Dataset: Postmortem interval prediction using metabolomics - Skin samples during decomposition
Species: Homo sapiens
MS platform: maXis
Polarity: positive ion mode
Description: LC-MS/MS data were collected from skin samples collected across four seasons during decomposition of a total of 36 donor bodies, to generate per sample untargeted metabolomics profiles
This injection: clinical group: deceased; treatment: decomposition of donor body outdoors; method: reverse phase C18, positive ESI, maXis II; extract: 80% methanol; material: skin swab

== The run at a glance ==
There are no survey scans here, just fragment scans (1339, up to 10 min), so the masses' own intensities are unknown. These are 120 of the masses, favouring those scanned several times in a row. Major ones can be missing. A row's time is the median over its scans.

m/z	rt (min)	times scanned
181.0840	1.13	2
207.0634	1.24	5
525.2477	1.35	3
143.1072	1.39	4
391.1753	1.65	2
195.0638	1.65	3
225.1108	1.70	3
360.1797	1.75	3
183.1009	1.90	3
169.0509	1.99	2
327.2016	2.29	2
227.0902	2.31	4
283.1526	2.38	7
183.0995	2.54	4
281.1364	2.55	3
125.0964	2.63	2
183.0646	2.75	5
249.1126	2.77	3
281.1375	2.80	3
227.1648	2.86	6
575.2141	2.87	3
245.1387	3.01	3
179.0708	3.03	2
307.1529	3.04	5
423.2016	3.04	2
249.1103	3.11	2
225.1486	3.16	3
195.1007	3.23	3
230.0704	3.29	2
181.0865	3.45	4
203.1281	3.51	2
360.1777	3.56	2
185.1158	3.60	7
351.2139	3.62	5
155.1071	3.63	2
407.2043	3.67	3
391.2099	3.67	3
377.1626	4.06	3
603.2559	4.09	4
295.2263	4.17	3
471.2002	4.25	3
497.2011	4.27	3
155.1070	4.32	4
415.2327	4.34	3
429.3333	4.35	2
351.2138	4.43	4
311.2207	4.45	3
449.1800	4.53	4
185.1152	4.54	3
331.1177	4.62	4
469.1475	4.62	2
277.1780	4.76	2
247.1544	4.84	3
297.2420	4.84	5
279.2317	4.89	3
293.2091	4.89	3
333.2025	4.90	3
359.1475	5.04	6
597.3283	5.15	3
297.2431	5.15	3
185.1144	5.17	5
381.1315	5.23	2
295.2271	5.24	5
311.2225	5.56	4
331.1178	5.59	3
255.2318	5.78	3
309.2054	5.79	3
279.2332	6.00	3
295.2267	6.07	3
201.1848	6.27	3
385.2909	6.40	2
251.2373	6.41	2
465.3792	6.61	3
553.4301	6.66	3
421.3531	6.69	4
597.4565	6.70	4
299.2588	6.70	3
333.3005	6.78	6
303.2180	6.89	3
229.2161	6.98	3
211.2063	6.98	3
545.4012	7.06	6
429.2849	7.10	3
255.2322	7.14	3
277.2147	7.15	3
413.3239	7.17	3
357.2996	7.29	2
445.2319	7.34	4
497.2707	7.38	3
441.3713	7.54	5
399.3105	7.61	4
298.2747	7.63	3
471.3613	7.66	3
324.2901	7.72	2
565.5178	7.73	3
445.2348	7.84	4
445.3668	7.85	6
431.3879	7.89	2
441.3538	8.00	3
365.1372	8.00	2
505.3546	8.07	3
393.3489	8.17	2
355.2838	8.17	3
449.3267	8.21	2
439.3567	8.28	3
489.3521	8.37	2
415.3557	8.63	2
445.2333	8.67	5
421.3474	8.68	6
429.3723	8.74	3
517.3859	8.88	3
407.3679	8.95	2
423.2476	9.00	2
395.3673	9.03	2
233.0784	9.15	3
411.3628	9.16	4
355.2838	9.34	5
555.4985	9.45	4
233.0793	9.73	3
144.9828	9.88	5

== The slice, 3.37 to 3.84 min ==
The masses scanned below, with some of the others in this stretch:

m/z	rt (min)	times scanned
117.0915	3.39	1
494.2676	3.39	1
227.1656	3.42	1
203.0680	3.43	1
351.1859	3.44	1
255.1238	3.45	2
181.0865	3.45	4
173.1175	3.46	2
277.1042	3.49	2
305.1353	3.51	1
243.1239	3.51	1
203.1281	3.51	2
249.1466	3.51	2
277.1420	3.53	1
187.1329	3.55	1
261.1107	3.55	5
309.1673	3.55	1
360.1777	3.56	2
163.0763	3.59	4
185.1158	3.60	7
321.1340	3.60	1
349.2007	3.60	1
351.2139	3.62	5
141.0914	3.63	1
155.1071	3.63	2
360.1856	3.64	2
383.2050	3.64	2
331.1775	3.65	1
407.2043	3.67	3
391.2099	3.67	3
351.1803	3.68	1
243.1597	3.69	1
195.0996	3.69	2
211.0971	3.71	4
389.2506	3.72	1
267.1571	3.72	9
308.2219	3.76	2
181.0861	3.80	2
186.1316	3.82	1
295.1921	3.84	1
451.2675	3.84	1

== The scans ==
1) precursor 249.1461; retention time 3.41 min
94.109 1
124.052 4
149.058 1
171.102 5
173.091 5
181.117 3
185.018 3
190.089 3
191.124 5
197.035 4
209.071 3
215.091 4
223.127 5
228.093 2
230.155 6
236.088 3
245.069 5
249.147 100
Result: Best ion formula, uncertain: C15H21O3+. A better scan would help confirm this.

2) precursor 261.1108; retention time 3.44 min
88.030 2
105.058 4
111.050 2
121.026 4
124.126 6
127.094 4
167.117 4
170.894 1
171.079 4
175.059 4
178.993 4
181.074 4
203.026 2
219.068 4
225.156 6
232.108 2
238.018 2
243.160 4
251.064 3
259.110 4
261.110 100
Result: Best ion formula, uncertain: C13H18NaO4+. This ion alone may not settle the call.

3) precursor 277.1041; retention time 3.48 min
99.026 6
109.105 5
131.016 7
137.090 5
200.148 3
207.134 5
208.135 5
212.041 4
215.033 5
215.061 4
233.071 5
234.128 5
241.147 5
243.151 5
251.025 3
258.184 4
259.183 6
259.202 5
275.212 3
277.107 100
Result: Best ion formula, uncertain: C13H18NaO5+. This ion alone may not settle the call.

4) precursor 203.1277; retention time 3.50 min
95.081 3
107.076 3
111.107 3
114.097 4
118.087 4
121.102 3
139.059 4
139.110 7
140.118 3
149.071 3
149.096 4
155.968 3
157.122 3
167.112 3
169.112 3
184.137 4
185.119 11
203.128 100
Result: Likely formula C10H18O4 ([M+H]+, ion C10H19O4+).

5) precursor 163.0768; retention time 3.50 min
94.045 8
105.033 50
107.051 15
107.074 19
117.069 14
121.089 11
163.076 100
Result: Best ion formula, uncertain: C10H11O2+. A better scan would help confirm this. Estimated probability 0.81.
Annotated peaks:
m/z 163.076 C10H11O2+ (precursor)
m/z 117.069 C9H9+ (CH2O2 lost)
m/z 107.051 C7H7O+ (C3H4O lost)
m/z 105.033 C7H5O+ (C3H6O lost)
Possible structures (probability):
Benzoylacetone, CC(=O)CC(=O)c1ccccc1 as [M+H]+, p=12%
Allyl benzoate, C=CCOC(=O)c1ccccc1 as [M+H]+, p=8%
3-hydroxypropyl benzoate, O=C(OCCCO)c1ccccc1 as [M+H-H2O]+, p=3%
something else, p=77%

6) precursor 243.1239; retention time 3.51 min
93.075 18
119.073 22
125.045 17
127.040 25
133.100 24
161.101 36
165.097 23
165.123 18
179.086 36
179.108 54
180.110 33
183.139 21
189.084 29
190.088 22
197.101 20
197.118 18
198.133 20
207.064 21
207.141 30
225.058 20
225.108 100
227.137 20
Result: Best ion formula, uncertain: C12H19O5+. A better scan would help confirm this. Much of the strong signal is not assigned to this ion.

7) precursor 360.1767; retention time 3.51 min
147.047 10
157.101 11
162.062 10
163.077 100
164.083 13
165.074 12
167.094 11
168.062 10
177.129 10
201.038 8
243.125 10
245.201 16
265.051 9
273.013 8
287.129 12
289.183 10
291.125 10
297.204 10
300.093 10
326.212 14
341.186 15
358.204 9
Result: Likely formula C20H25NO5 ([M+H]+, ion C20H26NO5+). A better scan would help confirm this. Estimated probability 0.75.
Annotated peaks:
m/z 291.125 C16H19O5+ (C4H7N lost)
m/z 289.183 C18H25O3+ (C2HNO2 lost)
m/z 287.129 C17H19O4+ (C3H7NO lost)
m/z 177.129 C12H17O+ (C8H9NO4 lost)
m/z 163.077 C10H11O2+ (C10H15NO3 lost)
m/z 157.101 C12H13+

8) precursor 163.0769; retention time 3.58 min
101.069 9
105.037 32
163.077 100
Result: Ion formula C10H11O2+; adduct and structure open. A better scan would help confirm this.

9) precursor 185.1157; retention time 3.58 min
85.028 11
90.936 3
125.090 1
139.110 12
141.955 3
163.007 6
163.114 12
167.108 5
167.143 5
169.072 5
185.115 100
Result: Best ion formula, uncertain: C10H17O3+. A better scan would help confirm this.

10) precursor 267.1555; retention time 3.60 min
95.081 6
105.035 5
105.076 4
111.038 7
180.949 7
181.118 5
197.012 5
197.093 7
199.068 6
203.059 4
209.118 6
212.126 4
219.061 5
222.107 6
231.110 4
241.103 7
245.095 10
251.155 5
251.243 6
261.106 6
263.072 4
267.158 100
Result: Best ion formula, uncertain: C15H23O4+. A better scan would help confirm this.

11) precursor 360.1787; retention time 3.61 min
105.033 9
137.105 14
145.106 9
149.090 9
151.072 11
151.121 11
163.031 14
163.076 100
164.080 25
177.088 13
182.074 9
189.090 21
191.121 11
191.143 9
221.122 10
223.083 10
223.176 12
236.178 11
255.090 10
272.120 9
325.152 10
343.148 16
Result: Ion formula C20H26NO5+; adduct and structure open. A better scan would help confirm this.

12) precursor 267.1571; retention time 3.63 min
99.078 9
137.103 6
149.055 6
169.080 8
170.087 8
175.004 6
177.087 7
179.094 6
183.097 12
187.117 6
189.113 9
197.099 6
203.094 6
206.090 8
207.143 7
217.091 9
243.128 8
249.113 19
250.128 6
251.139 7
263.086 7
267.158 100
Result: Ion formula C15H23O4+; adduct and structure open. A better scan would help confirm this.

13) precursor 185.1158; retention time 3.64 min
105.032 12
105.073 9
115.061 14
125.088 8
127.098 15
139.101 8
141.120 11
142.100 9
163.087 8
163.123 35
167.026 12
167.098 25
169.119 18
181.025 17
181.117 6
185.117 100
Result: Best ion formula, uncertain: C10H17O3+. A better scan would help confirm this. Much of the strong signal is not assigned to this ion.

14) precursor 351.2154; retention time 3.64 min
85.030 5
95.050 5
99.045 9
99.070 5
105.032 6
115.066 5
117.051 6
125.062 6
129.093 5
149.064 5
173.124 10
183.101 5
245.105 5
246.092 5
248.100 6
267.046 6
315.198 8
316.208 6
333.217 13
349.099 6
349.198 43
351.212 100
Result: Mass differences fit 2 H2O to 315.198. By mass alone: 129.093 C7H13O2+, 85.030 C4H5O2+. Tentative formulas, best first: C20H31O5+ 0.35. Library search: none.

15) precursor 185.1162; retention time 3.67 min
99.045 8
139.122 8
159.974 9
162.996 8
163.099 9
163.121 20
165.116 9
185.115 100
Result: Best ion formula, uncertain: C10H17O3+. A better scan would help confirm this.

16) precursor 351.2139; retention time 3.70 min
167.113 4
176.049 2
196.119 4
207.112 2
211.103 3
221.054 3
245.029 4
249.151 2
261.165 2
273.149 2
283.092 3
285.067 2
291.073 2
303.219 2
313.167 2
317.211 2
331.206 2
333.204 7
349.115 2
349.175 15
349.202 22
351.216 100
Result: Best ion formula, uncertain: C20H31O5+. A better scan would help confirm this.

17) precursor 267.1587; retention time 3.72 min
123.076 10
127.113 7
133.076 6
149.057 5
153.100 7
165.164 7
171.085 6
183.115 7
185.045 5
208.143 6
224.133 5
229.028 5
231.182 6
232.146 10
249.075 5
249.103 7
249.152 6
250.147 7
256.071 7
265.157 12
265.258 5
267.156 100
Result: Best ion formula, uncertain: C15H23O4+. A better scan would help confirm this.

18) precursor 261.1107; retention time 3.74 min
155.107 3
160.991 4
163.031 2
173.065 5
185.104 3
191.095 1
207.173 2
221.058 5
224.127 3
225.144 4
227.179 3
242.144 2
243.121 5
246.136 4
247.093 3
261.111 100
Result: Best ion formula, uncertain: C13H18NaO4+. This ion alone may not settle the call.

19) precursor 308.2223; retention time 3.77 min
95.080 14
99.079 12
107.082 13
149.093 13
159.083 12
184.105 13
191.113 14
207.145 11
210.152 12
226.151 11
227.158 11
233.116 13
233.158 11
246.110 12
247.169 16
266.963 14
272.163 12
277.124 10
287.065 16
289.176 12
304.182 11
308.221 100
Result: Best ion formula, uncertain: C18H30NO3+. Much of the strong signal is not assigned to this ion.

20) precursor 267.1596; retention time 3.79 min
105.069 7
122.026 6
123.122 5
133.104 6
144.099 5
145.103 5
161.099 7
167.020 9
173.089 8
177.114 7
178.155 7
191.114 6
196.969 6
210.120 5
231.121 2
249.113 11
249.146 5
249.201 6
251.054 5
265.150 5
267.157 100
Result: Best ion formula, uncertain: C15H23O4+. A better scan would help confirm this.

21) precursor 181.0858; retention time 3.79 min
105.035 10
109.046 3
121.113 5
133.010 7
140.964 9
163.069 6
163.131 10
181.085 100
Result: Ion formula C10H13O3+; adduct and structure open. A better scan would help confirm this.

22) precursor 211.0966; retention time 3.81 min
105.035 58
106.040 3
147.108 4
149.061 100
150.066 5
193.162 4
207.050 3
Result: [M+H]+ of C11H14O4, probably 2-(2-Hydroxyethoxy)ethyl benzoate, O=C(OCCOCCO)c1ccccc1. Estimated probability 0.77. Likely class: Benzene and substituted derivatives. A better scan would help confirm this.
Annotated peaks:
m/z 149.061 C9H9O2+ (piece *CCOC(=O)c1ccccc1)
m/z 105.035 C7H5O+ benzoyl
Possible structures for C11H14O4 [M+H]+ (probability):
2-(2-Hydroxyethoxy)ethyl benzoate, O=C(OCCOCCO)c1ccccc1, p=77%
something else, p=23%

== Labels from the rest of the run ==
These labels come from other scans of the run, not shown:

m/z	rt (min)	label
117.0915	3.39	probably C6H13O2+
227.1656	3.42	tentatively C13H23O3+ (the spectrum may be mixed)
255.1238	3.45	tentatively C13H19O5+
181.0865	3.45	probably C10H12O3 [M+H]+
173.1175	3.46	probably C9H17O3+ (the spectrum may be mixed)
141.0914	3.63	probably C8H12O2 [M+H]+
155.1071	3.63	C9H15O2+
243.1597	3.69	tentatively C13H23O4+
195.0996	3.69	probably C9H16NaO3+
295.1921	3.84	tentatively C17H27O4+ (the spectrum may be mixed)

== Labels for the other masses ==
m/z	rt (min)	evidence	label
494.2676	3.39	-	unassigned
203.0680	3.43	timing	probably [M+Na]+ of the molecule that gives 181.0865 (C10H12O3)
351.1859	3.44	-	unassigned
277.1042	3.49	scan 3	tentatively C13H18NaO5+
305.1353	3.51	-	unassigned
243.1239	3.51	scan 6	tentatively C12H19O5+ (the spectrum may be mixed)
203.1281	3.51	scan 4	probably C10H18O4 [M+H]+
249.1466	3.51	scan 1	tentatively C15H21O3+
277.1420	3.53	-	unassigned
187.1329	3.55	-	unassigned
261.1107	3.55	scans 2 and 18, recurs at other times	tentatively C13H18NaO4+ (perhaps background, or a peak's tail)
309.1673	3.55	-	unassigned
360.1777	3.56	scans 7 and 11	probably C20H25NO5 [M+H]+
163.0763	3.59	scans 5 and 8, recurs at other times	tentatively C10H11O2+ (perhaps background, or a peak's tail)
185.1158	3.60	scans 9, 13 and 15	tentatively C10H17O3+
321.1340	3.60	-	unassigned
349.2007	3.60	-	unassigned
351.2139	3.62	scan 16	tentatively C20H31O5+
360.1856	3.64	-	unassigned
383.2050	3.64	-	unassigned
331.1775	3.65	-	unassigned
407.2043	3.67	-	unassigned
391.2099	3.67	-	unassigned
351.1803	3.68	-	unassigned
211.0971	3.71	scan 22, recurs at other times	likely 2-(2-Hydroxyethoxy)ethyl benzoate, C11H14O4 [M+H]+, usually a lab contaminant (perhaps background, or a peak's tail)
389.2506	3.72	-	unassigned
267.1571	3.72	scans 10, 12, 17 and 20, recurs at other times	tentatively C15H23O4+ (perhaps background, or a peak's tail)
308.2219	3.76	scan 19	tentatively C18H30NO3+ (the spectrum may be mixed)
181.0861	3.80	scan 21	probably C10H13O3+
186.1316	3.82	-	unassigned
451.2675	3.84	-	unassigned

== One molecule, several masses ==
- At 3.45 min, 2 masses probably come from one molecule, C10H12O3: 181.0865 [M+H]+ and 203.0680 [M+Na]+.